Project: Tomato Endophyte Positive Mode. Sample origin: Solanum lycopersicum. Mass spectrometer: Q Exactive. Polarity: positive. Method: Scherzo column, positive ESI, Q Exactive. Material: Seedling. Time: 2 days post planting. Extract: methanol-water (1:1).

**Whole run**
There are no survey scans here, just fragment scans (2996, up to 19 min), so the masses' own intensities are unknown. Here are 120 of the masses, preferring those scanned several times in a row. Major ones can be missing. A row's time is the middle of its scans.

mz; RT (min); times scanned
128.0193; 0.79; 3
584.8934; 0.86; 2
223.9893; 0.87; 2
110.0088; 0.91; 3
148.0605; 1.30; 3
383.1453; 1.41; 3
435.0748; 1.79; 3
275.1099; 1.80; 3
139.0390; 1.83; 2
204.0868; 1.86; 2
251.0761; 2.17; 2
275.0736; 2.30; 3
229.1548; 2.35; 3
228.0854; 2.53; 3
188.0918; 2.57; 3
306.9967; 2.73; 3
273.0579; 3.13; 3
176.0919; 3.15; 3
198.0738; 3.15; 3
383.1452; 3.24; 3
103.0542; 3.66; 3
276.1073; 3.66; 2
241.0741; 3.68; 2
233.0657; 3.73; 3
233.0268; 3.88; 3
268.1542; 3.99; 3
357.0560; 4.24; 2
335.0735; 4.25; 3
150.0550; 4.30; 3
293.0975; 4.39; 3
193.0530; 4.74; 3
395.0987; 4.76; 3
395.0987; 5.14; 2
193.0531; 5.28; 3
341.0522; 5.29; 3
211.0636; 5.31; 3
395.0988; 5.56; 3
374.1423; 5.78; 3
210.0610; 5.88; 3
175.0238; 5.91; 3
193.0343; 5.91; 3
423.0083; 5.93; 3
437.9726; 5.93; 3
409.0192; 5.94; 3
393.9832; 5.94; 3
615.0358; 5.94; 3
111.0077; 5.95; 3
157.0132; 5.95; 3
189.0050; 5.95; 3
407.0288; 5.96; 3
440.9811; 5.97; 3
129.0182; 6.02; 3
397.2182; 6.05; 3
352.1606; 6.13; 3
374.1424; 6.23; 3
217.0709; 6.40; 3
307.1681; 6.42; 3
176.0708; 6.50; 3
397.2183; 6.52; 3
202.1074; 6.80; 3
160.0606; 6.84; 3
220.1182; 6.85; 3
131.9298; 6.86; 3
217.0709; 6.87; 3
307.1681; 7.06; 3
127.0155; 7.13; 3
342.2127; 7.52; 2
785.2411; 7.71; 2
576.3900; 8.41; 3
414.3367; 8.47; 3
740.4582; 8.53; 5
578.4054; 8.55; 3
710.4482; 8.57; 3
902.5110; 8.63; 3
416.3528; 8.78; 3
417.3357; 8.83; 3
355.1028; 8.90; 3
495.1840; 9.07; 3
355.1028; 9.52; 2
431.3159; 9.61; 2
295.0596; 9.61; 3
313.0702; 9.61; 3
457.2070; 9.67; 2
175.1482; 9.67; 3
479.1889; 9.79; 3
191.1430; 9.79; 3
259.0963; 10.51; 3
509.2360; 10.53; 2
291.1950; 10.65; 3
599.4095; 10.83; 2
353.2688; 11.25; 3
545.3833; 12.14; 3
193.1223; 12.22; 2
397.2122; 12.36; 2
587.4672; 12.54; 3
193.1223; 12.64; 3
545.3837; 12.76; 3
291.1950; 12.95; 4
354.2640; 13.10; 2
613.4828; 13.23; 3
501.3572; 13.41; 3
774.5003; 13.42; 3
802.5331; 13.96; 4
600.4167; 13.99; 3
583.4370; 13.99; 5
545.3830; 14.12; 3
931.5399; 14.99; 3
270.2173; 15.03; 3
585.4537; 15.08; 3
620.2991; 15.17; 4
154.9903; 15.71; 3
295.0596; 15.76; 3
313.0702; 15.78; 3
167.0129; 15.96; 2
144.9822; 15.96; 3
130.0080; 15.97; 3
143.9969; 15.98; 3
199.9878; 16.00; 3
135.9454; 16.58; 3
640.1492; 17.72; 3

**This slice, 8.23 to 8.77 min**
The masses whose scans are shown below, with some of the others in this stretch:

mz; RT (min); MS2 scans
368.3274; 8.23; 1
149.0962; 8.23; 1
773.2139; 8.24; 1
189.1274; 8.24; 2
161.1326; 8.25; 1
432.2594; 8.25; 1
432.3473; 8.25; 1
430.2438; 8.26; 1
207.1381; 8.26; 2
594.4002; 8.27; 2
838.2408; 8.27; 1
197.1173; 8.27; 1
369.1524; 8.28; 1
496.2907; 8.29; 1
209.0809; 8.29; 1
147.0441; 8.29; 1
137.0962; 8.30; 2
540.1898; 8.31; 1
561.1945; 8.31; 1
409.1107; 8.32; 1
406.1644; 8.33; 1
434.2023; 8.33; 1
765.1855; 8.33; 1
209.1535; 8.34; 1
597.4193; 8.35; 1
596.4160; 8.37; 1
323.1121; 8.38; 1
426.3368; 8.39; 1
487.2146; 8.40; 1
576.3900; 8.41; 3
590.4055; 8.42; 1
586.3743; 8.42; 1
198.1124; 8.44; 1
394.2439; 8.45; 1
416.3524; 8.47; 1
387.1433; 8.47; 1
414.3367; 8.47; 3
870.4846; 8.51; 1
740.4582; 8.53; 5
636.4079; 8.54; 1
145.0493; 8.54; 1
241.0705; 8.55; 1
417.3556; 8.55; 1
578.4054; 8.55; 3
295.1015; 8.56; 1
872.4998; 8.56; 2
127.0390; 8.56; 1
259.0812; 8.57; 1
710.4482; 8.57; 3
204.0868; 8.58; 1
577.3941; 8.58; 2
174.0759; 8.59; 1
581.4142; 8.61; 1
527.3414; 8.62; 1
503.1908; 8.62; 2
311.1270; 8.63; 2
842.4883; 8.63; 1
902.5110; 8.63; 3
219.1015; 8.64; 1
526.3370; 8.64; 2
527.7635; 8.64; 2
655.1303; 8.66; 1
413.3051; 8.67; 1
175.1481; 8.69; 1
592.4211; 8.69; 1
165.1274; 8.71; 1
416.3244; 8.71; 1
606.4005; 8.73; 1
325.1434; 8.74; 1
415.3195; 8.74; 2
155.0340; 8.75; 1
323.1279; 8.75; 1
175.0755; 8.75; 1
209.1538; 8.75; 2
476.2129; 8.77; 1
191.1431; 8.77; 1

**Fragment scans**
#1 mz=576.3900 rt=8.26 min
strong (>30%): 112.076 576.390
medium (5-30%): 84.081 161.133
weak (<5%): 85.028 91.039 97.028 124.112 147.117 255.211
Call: Ion formula probably C33H54NO7+. (p = 0.76).
Assigned peaks:
  576.390 C33H54NO7+ (precursor)
  255.211 C19H27+
  161.133 C12H17+
  147.117 C11H15+
  124.112 C8H14N+
  112.076 C6H10NO+
  97.028 C5H5O2+
  91.039 C3H7O3+
  85.028 C4H5O2+
  84.081 C5H10N+

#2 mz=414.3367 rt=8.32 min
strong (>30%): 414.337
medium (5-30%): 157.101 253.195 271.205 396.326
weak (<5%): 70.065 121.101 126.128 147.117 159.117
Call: C27H43NO2, seen as [M+H]+. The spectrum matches Solasodine, C1CC2(NCC1C)OC1CC3C4CC=C5CC(O)CCC5(C)C4CCC3(C)C1C2C (MSI level 2).
Assigned peaks:
  414.337 C27H44NO2+ (precursor)
  396.326 C27H42NO+
  271.205 C19H27O+
  253.195 C19H25+
  159.117 C12H15+
  157.101 C12H13+
  147.117 C11H15+
  126.128 C8H16N+
  121.101 C9H13+
  70.065 C4H8N+

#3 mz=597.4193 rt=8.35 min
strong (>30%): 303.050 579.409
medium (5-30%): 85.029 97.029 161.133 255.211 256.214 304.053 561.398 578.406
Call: Ion formula probably C33H58NO8+. The selected precursor is its M+1 isotope peak.

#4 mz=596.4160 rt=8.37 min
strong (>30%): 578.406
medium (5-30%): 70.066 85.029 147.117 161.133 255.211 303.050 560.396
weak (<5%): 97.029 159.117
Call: Likely formula C33H57NO8 ([M+H]+, ion C33H58NO8+). (p = 0.90).
Candidates for C33H57NO8 [M+H]+, with the chance of each:
  14% Jurubin, CC(CCC1(O)OC2CC3C4CCC5CC(N)CCC5(C)C4CCC3(C)C2C1C)COC1OC(CO)C(O)C(O)C1O
  9% CC1CCC2(NC1)OC1CC3C4CCC5CC(OC(O)C(O)C(O)C(O)C(O)CO)CCC5(C)C4CCC3(C)C1C2C (in silico)
  77% other
Assigned peaks:
  578.406 C33H56NO7+
  560.396 C33H54NO6+
  255.211 C19H27+
  161.133 C12H17+
  159.117 C12H15+
  147.117 C11H15+
  97.029 C5H5O2+
  85.029 C4H5O2+
  70.066 C4H8N+

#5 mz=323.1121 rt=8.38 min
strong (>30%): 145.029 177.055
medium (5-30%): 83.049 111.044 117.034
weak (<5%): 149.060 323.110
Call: The ion is C16H19O7+. (p = 1.00).
Assigned peaks:
  323.110 C16H19O7+ (precursor)
  177.055 C10H9O3+
  149.060 C9H9O2+
  145.029 C9H5O2+
  117.034 C8H5O+
  111.044 C6H7O2+
  83.049 C5H7O+

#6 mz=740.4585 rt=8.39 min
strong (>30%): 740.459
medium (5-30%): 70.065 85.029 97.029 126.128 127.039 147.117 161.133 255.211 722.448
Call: Likely formula C39H65NO12 ([M+H]+, ion C39H66NO12+). (p = 0.99).
Assigned peaks:
  740.459 C39H66NO12+ (precursor)
  722.448 C39H64NO11+
  255.211 C19H27+
  161.133 C12H17+
  147.117 C11H15+
  127.039 C6H7O3+
  126.128 C8H16N+
  97.029 C5H5O2+
  85.029 C4H5O2+
  70.065 C4H8N+

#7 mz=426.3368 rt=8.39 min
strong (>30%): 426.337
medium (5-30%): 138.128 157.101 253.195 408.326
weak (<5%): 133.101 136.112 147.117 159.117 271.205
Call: Level 3: related to the [M+H]+ ion of Solasodine, CC1CCC2(NC1)OC1CC3C4CC=C5CC(O)CCC5(C)C4CCC3(C)C1C2C, with +C (+12.0000 Da). That gives C28H43NO2 ([M+H]+). The formula is firmer than the structure.
Assigned peaks:
  426.337 C28H44NO2+ (precursor)
  408.326 C28H42NO+
  271.205 C19H27O+
  253.195 C19H25+
  159.117 C12H15+
  157.101 C12H13+
  147.117 C11H15+
  138.128 C9H16N+
  136.112 C9H14N+
  133.101 C10H13+

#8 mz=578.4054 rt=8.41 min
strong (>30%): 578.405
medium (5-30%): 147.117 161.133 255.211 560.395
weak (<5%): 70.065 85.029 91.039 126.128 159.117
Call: The ion is C33H56NO7+. (p = 1.00).
Assigned peaks:
  578.405 C33H56NO7+ (precursor)
  560.395 C33H54NO6+
  255.211 C19H27+
  161.133 C12H17+
  159.117 C12H15+
  147.117 C11H15+
  126.128 C8H16N+
  91.039 C3H7O3+
  85.029 C4H5O2+
  70.065 C4H8N+

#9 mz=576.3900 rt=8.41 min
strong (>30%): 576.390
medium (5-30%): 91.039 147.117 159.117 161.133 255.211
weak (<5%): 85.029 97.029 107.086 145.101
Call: Likely formula C33H53NO7 ([M+H]+, ion C33H54NO7+). (p = 0.91). Class: Steroids and steroid derivatives.
Assigned peaks:
  576.390 C33H54NO7+ (precursor)
  255.211 C19H27+
  161.133 C12H17+
  159.117 C12H15+
  147.117 C11H15+
  145.101 C11H13+
  107.086 C8H11+
  97.029 C5H5O2+
  91.039 C3H7O3+
  85.029 C4H5O2+

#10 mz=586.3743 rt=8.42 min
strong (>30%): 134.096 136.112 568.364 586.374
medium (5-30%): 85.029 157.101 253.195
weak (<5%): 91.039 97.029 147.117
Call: The ion is C34H52NO7+. (p = 0.93).
Assigned peaks:
  586.374 C34H52NO7+ (precursor)
  568.364 C34H50NO6+
  253.195 C19H25+
  157.101 C12H13+
  147.117 C11H15+
  136.112 C9H14N+
  134.096 C9H12N+
  97.029 C5H5O2+
  91.039 C3H7O3+
  85.029 C4H5O2+

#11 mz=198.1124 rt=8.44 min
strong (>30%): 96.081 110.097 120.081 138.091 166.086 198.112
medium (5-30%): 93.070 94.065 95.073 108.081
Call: Likely formula C10H15NO3 ([M+H]+, ion C10H16NO3+). (p = 0.86).
Assigned peaks:
  198.112 C10H16NO3+ (precursor)
  166.086 C9H12NO2+
  138.091 C8H12NO+
  120.081 C8H10N+
  110.097 C7H12N+
  108.081 C7H10N+
  96.081 C6H10N+
  94.065 C6H8N+
  93.070 C7H9+

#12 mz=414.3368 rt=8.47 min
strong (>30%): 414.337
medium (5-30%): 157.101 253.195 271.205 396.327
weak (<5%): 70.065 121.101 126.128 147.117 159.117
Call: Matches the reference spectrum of Solasodine. Formula C27H43NO2, ion [M+H]+, structure CC1CCC2(NC1)OC1CC3C4CC=C5CC(O)CCC5(C)C4CCC3(C)C1C2C.
Assigned peaks:
  414.337 C27H44NO2+ (precursor)
  396.327 C27H42NO+
  271.205 C19H27O+
  253.195 C19H25+
  159.117 C12H15+
  157.101 C12H13+
  147.117 C11H15+
  126.128 C8H16N+
  121.101 C9H13+
  70.065 C4H8N+

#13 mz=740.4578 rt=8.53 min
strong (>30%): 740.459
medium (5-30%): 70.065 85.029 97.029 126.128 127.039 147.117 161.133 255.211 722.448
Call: Likely formula C39H65NO12 ([M+H]+, ion C39H66NO12+). (p = 0.99). Class: Steroids and steroid derivatives.
Assigned peaks:
  740.459 C39H66NO12+ (precursor)
  722.448 C39H64NO11+
  255.211 C19H27+
  161.133 C12H17+
  147.117 C11H15+
  127.039 C6H7O3+
  126.128 C8H16N+
  97.029 C5H5O2+
  85.029 C4H5O2+
  70.065 C4H8N+

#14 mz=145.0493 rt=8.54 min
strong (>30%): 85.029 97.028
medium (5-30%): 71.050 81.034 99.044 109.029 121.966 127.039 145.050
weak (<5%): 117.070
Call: The ion is C6H9O4+. Possibly formed in the source. (p = 1.00).
Assigned peaks:
  145.050 C6H9O4+ (precursor)
  127.039 C6H7O3+
  109.029 C6H5O2+
  99.044 C5H7O2+
  97.028 C5H5O2+
  85.029 C4H5O2+
  81.034 C5H5O+
  71.050 C4H7O+

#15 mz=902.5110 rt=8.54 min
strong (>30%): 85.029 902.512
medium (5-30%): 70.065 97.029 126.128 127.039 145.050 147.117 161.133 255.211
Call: Likely formula C45H75NO17 ([M+H]+, ion C45H76NO17+). (p = 0.99).
Candidates for C45H75NO17 [M+H]+, with the chance of each:
  27% CC1CCC2(NC1)OC1CC3C4CCC5CC(OC6OC(CO)C(OC7OC(CO)C(O)C(O)C7OC7OC(CO)C(O)C(O)C7O)C(O)C6O)CCC5(C)C4CCC3(C)C1C2C
  5% CC1CCC2(NC1)OC1CC3C4CCC5CC(OC6OC(CO)C(O)C(OC7OC(CO)C(O)C(O)C7O)C6OC6OC(CO)C(O)C(O)C6O)CCC5(C)C4CCC3(C)C1C2C (in silico)
  68% other
Assigned peaks:
  902.512 C45H76NO17+ (precursor)
  255.211 C19H27+
  161.133 C12H17+
  147.117 C11H15+
  145.050 C6H9O4+
  127.039 C6H7O3+
  126.128 C8H16N+
  97.029 C5H5O2+
  85.029 C4H5O2+
  70.065 C4H8N+

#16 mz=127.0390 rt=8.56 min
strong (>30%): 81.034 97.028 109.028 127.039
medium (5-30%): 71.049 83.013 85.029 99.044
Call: The ion is C6H7O3+. Possibly formed in the source. (p = 1.00).
Assigned peaks:
  127.039 C6H7O3+ (precursor)
  109.028 C6H5O2+
  99.044 C5H7O2+
  97.028 C5H5O2+
  85.029 C4H5O2+
  83.013 C4H3O2+
  81.034 C5H5O+
  71.049 C4H7O+

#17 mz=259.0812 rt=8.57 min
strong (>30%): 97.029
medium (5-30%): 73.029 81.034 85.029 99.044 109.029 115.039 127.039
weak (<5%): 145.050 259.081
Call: The ion is C11H15O7+. (p = 1.00).
Assigned peaks:
  259.081 C11H15O7+ (precursor)
  127.039 C6H7O3+
  115.039 C5H7O3+
  109.029 C6H5O2+
  99.044 C5H7O2+
  97.029 C5H5O2+
  85.029 C4H5O2+
  81.034 C5H5O+
  73.029 C3H5O2+

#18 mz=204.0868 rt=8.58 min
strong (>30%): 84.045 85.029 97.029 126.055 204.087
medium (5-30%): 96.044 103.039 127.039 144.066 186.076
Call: The ion is C8H14NO5+. (p = 1.00).
Candidates, with the chance of each:
  20% CC1=NC2C(O1)OC(CO)C(O)C2O as [M+H]+
  5% N-acetylglucosamine, CC(=O)NC1C(O)OC(CO)C(O)C1O as [M+H-H2O]+
  75% other
Assigned peaks:
  204.087 C8H14NO5+ (precursor)
  186.076 C8H12NO4+
  144.066 C6H10NO3+
  127.039 C6H7O3+
  126.055 C6H8NO2+
  103.039 C4H7O3+
  97.029 C5H5O2+
  96.044 C5H6NO+
  85.029 C4H5O2+
  84.045 C4H6NO+

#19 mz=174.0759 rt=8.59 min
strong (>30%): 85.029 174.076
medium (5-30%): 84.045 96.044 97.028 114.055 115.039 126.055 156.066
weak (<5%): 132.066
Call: The ion is C7H12NO4+. (p = 1.00).
Assigned peaks:
  174.076 C7H12NO4+ (precursor)
  156.066 C7H10NO3+
  132.066 C5H10NO3+
  126.055 C6H8NO2+
  115.039 C5H7O3+
  114.055 C5H8NO2+
  97.028 C5H5O2+
  96.044 C5H6NO+
  85.029 C4H5O2+
  84.045 C4H6NO+

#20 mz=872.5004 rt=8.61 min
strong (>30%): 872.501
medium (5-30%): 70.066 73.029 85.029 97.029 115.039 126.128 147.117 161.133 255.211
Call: Likely formula C44H73NO16 ([M+H]+, ion C44H74NO16+). (p = 0.99). Class: Steroids and steroid derivatives.
Candidates for C44H73NO16 [M+H]+, with the chance of each:
  9% CC1CCC2(NC1)OC1CC3C4CCC5CC(OC6OC(CO)C(OC7OC(CO)C(O)C(OC8OCC(O)C(O)C8O)C7O)C(O)C6O)CCC5(C)C4CCC3(C)C1C2C
  5% CC1CCC2(NC1)OC1CC3C4CCC5CC(OC6OC(CO)C(OC7OC(CO)C(O)C(O)C7OC7OCC(O)C(O)C7O)C(O)C6O)CCC5(C)C4CCC3(C)C1C2C
  3% CC1CCC2(NC1)OC1CC3C4CCC5CC(OC6OC(CO)C(O)C(OC7OCC(O)C(O)C7O)C6OC6OC(CO)C(O)C(O)C6O)CCC5(C)C4CCC3(C)C1C2C (in silico)
  83% other
Assigned peaks:
  872.501 C44H74NO16+ (precursor)
  255.211 C19H27+
  161.133 C12H17+
  147.117 C11H15+
  126.128 C8H16N+
  115.039 C5H7O3+
  97.029 C5H5O2+
  85.029 C4H5O2+
  73.029 C3H5O2+
  70.066 C4H8N+

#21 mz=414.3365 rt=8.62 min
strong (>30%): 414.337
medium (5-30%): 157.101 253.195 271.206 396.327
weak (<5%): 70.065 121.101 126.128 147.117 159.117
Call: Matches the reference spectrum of Solasodine. Formula C27H43NO2, ion [M+H]+, structure CC1CCC2(NC1)OC1CC3C4CC=C5CC(O)CCC5(C)C4CCC3(C)C1C2C.
Assigned peaks:
  414.337 C27H44NO2+ (precursor)
  396.327 C27H42NO+
  271.206 C19H27O+
  253.195 C19H25+
  159.117 C12H15+
  157.101 C12H13+
  147.117 C11H15+
  126.128 C8H16N+
  121.101 C9H13+
  70.065 C4H8N+

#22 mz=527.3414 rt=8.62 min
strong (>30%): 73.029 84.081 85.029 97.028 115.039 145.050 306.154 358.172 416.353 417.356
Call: Fragments with one fitting formula: 145.050 C6H9O4+, 115.039 C5H7O3+, 97.028 C5H5O2+, 85.029 C4H5O2+, 84.081 C5H10N+, 73.029 C3H5O2+. Possible markers: 84.081 (lysine or pipecolate immonium).

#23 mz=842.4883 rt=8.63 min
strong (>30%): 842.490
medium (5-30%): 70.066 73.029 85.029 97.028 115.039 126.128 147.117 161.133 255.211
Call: Likely formula C43H71NO15 ([M+H]+, ion C43H72NO15+). (p = 0.80).
Candidates for C43H71NO15 [M+H]+, with the chance of each:
  22% CC1CCC2(NC1)OC1CC3C4CCC5CC(OC6OC(CO)C(O)C(OC7OCC(O)C(O)C7O)C6OC6OCC(O)C(O)C6O)CCC5(C)C4CCC3(C)C1C2C
  78% other
Assigned peaks:
  842.490 C43H72NO15+ (precursor)
  255.211 C19H27+
  161.133 C12H17+
  147.117 C11H15+
  126.128 C8H16N+
  115.039 C5H7O3+
  97.028 C5H5O2+
  85.029 C4H5O2+
  73.029 C3H5O2+
  70.066 C4H8N+

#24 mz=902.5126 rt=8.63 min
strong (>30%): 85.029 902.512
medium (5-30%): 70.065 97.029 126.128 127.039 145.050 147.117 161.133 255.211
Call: Likely formula C45H75NO17 ([M+H]+, ion C45H76NO17+). (p = 0.99).
Candidates for C45H75NO17 [M+H]+, with the chance of each:
  27% CC1CCC2(NC1)OC1CC3C4CCC5CC(OC6OC(CO)C(OC7OC(CO)C(O)C(O)C7OC7OC(CO)C(O)C(O)C7O)C(O)C6O)CCC5(C)C4CCC3(C)C1C2C
  5% CC1CCC2(NC1)OC1CC3C4CCC5CC(OC6OC(CO)C(O)C(OC7OC(CO)C(O)C(O)C7O)C6OC6OC(CO)C(O)C(O)C6O)CCC5(C)C4CCC3(C)C1C2C (in silico)
  68% other
Assigned peaks:
  902.512 C45H76NO17+ (precursor)
  255.211 C19H27+
  161.133 C12H17+
  147.117 C11H15+
  145.050 C6H9O4+
  127.039 C6H7O3+
  126.128 C8H16N+
  97.029 C5H5O2+
  85.029 C4H5O2+
  70.065 C4H8N+

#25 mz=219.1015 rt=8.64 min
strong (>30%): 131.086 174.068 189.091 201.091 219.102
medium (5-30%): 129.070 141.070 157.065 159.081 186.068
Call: The ion is C13H15O3+. (p = 1.00).
Assigned peaks:
  219.102 C13H15O3+ (precursor)
  201.091 C13H13O2+
  189.091 C12H13O2+
  186.068 C12H10O2+•
  174.068 C11H10O2+•
  159.081 C11H11O+
  157.065 C11H9O+
  141.070 C11H9+
  131.086 C10H11+
  129.070 C10H9+

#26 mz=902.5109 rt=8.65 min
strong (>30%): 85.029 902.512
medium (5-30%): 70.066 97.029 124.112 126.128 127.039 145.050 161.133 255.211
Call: Likely formula C45H75NO17 ([M+H]+, ion C45H76NO17+). (p = 0.99).
Candidates for C45H75NO17 [M+H]+, with the chance of each:
  27% CC1CCC2(NC1)OC1CC3C4CCC5CC(OC6OC(CO)C(OC7OC(CO)C(O)C(O)C7OC7OC(CO)C(O)C(O)C7O)C(O)C6O)CCC5(C)C4CCC3(C)C1C2C
  5% CC1CCC2(NC1)OC1CC3C4CCC5CC(OC6OC(CO)C(O)C(OC7OC(CO)C(O)C(O)C7O)C6OC6OC(CO)C(O)C(O)C6O)CCC5(C)C4CCC3(C)C1C2C (in silico)
  68% other
Assigned peaks:
  902.512 C45H76NO17+ (precursor)
  255.211 C19H27+
  161.133 C12H17+
  145.050 C6H9O4+
  127.039 C6H7O3+
  126.128 C8H16N+
  124.112 C8H14N+
  97.029 C5H5O2+
  85.029 C4H5O2+
  70.066 C4H8N+

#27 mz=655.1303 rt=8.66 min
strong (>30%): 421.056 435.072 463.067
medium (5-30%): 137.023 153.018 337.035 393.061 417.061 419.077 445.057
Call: Likely formula C31H26O16 ([M+H]+, ion C31H27O16+). (p = 0.83).
Candidates for C31H26O16 [M+H]+, with the chance of each:
  8% O=C(C=Cc1ccc2c(c1)OC1(O)C(=O)c3c(O)cc(O)cc3OC1(c1ccc(O)c(O)c1)O2)OC1CC(O)(C(=O)O)CC(O)C1O
  7% O=C(C=Cc1ccc2c(c1)OC1(c3ccc(O)c(O)c3)Oc3cc(O)cc(O)c3C(=O)C1(O)O2)OC1CC(O)(C(=O)O)CC(O)C1O
  85% other
Assigned peaks:
  463.067 C24H15O10+
  445.057 C24H13O9+
  435.072 C23H15O9+
  421.056 C22H13O9+
  419.077 C23H15O8+
  417.061 C23H13O8+
  393.061 C21H13O8+
  153.018 C7H5O4+
  137.023 C7H5O3+

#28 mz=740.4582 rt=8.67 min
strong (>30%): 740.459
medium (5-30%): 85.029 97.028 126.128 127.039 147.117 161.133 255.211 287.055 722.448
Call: Likely formula C39H65NO12 ([M+H]+, ion C39H66NO12+). (p = 0.99).
Assigned peaks:
  740.459 C39H66NO12+ (precursor)
  722.448 C39H64NO11+
  287.055 C15H11O6+
  255.211 C19H27+
  161.133 C12H17+
  147.117 C11H15+
  127.039 C6H7O3+
  126.128 C8H16N+
  97.028 C5H5O2+
  85.029 C4H5O2+

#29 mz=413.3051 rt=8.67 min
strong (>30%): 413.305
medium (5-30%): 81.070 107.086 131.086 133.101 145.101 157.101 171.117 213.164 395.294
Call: The ion is C27H41O3+. (p = 1.00).
Assigned peaks:
  413.305 C27H41O3+ (precursor)
  395.294 C27H39O2+
  213.164 C16H21+
  171.117 C13H15+
  157.101 C12H13+
  145.101 C11H13+
  133.101 C10H13+
  131.086 C10H11+
  107.086 C8H11+
  81.070 C6H9+

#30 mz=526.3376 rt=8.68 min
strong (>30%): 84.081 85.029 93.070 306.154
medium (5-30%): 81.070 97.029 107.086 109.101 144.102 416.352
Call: C28H48NO8+ fits the precursor's mass; [M+H]+ of C28H47NO8. Structure not assigned.
Assigned peaks:
  306.154 C13H24NO7+
  144.102 C7H14NO2+
  109.101 C8H13+
  107.086 C8H11+
  97.029 C5H5O2+
  93.070 C7H9+
  85.029 C4H5O2+
  84.081 C5H10N+
  81.070 C6H9+

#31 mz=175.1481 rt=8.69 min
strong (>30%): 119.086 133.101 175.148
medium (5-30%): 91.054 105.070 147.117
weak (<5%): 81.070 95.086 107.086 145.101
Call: The ion is C13H19+. (p = 1.00).
Candidates for C13H20O [M+H-H2O]+, with the chance of each:
  12% 2,5,5-trimethyl-1,3,6,7-tetrahydronaphthalen-2-ol, CC1(O)CC=C2C(=CCCC2(C)C)C1
  3% CC1=CC2=CC(O)CC(C)(C)C2CC1 (in silico)
  85% other
Assigned peaks:
  175.148 C13H19+ (precursor)
  147.117 C11H15+
  145.101 C11H13+
  133.101 C10H13+
  119.086 C9H11+
  107.086 C8H11+
  105.070 C8H9+
  95.086 C7H11+
  91.054 C7H7+
  81.070 C6H9+

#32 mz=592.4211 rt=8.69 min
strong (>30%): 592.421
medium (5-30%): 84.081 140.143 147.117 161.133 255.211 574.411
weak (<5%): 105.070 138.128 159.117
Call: Likely formula C34H57NO7 ([M+H]+, ion C34H58NO7+). (p = 0.91).
Candidates for C34H57NO7 [M+H]+, with the chance of each:
  17% CC1CCC2(OC3CC4C5CCC6CC(OC7OC(CO)C(O)C(O)C7O)CCC6(C)C5CCC4(C)C3C2C)N(C)C1 (in silico)
  83% other
Assigned peaks:
  592.421 C34H58NO7+ (precursor)
  574.411 C34H56NO6+
  255.211 C19H27+
  161.133 C12H17+
  159.117 C12H15+
  147.117 C11H15+
  140.143 C9H18N+
  138.128 C9H16N+
  105.070 C8H9+
  84.081 C5H10N+

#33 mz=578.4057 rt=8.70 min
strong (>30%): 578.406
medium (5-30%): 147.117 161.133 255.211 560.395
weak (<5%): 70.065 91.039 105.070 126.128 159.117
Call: The ion is C33H56NO7+. (p = 1.00).
Assigned peaks:
  578.406 C33H56NO7+ (precursor)
  560.395 C33H54NO6+
  255.211 C19H27+
  161.133 C12H17+
  159.117 C12H15+
  147.117 C11H15+
  126.128 C8H16N+
  105.070 C8H9+
  91.039 C3H7O3+
  70.065 C4H8N+

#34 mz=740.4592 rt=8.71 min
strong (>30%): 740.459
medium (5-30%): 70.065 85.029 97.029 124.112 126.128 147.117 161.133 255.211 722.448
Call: Likely formula C39H65NO12 ([M+H]+, ion C39H66NO12+). (p = 0.99). Class: Steroids and steroid derivatives.
Assigned peaks:
  740.459 C39H66NO12+ (precursor)
  722.448 C39H64NO11+
  255.211 C19H27+
  161.133 C12H17+
  147.117 C11H15+
  126.128 C8H16N+
  124.112 C8H14N+
  97.029 C5H5O2+
  85.029 C4H5O2+
  70.065 C4H8N+

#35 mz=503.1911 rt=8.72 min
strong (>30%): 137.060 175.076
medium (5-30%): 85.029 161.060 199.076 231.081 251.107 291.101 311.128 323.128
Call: The ion is C26H31O10+. (p = 1.00).
Assigned peaks:
  323.128 C20H19O4+
  311.128 C19H19O4+
  291.101 C19H15O3+
  251.107 C17H15O2+
  231.081 C17H11O+
  199.076 C13H11O2+
  175.076 C11H11O2+
  161.060 C10H9O2+
  137.060 C8H9O2+
  85.029 C4H5O2+

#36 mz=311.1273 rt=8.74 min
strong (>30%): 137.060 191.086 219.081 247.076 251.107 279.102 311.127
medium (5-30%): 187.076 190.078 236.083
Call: The ion is C19H19O4+. (p = 1.00).
Assigned peaks:
  311.127 C19H19O4+ (precursor)
  279.102 C18H15O3+
  251.107 C17H15O2+
  247.076 C17H11O2+
  236.083 C16H12O2+•
  219.081 C16H11O+
  191.086 C15H11+
  190.078 C15H10+•
  187.076 C12H11O2+
  137.060 C8H9O2+

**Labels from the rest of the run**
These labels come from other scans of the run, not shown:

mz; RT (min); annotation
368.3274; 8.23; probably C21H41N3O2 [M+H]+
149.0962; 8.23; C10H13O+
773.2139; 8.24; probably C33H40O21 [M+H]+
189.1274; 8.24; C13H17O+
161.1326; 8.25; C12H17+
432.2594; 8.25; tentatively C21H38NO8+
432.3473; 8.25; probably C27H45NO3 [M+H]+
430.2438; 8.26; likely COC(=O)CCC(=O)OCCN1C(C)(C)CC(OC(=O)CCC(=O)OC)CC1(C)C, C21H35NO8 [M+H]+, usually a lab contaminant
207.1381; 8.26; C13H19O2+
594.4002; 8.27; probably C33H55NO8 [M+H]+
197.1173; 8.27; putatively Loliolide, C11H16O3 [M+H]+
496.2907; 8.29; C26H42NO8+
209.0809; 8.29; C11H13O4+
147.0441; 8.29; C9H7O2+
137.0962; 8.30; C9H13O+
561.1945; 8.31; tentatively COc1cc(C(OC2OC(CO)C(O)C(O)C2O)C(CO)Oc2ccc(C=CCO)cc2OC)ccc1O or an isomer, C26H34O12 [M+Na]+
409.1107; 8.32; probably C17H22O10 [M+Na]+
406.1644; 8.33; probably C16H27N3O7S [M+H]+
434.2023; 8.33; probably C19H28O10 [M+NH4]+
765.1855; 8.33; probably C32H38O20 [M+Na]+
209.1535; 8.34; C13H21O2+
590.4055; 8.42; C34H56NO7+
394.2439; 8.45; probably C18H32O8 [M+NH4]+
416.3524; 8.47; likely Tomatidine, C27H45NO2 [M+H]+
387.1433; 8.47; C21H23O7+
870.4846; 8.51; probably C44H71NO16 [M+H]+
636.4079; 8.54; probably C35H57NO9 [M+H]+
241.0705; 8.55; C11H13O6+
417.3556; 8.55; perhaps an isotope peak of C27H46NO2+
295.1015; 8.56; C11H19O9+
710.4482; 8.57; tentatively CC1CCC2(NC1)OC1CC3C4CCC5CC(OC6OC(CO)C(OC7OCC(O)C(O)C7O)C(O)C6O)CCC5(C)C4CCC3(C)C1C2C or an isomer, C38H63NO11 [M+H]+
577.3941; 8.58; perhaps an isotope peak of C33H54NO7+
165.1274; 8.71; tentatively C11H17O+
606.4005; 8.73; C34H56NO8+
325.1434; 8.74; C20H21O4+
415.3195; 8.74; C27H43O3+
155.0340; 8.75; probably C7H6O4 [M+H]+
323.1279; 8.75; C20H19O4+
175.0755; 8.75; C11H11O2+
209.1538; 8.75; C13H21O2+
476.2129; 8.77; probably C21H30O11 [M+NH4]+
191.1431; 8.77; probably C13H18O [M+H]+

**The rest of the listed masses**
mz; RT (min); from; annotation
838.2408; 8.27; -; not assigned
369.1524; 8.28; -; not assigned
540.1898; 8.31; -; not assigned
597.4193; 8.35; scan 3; perhaps an isotope peak of C33H58NO8+
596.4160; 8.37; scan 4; probably C33H57NO8 [M+H]+
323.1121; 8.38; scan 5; C16H19O7+
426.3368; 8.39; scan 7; probably C28H43NO2 [M+H]+
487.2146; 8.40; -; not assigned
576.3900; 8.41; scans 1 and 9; probably C33H53NO7 [M+H]+
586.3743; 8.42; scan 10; C34H52NO7+
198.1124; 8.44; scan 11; probably C10H15NO3 [M+H]+
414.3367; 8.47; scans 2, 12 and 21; putatively Solasodine, C27H43NO2 [M+H]+
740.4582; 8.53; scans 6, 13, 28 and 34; probably C39H65NO12 [M+H]+
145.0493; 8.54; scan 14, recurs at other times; C6H9O4+ (perhaps background, or a peak's tail)
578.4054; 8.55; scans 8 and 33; C33H56NO7+
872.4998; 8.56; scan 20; probably C44H73NO16 [M+H]+
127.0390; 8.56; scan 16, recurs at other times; C6H7O3+ (perhaps background, or a peak's tail)
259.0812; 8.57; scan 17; C11H15O7+
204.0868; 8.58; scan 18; C8H14NO5+
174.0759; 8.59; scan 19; C7H12NO4+
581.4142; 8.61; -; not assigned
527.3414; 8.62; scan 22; not assigned
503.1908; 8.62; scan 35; C26H31O10+
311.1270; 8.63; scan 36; C19H19O4+
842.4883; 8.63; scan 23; probably C43H71NO15 [M+H]+
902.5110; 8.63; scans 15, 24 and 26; probably C45H75NO17 [M+H]+
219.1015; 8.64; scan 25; C13H15O3+
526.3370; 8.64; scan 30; probably C28H47NO8 [M+H]+
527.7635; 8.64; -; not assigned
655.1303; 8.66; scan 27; probably C31H26O16 [M+H]+
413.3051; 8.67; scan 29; C27H41O3+
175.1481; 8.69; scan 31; C13H19+
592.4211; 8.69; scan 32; probably C34H57NO7 [M+H]+
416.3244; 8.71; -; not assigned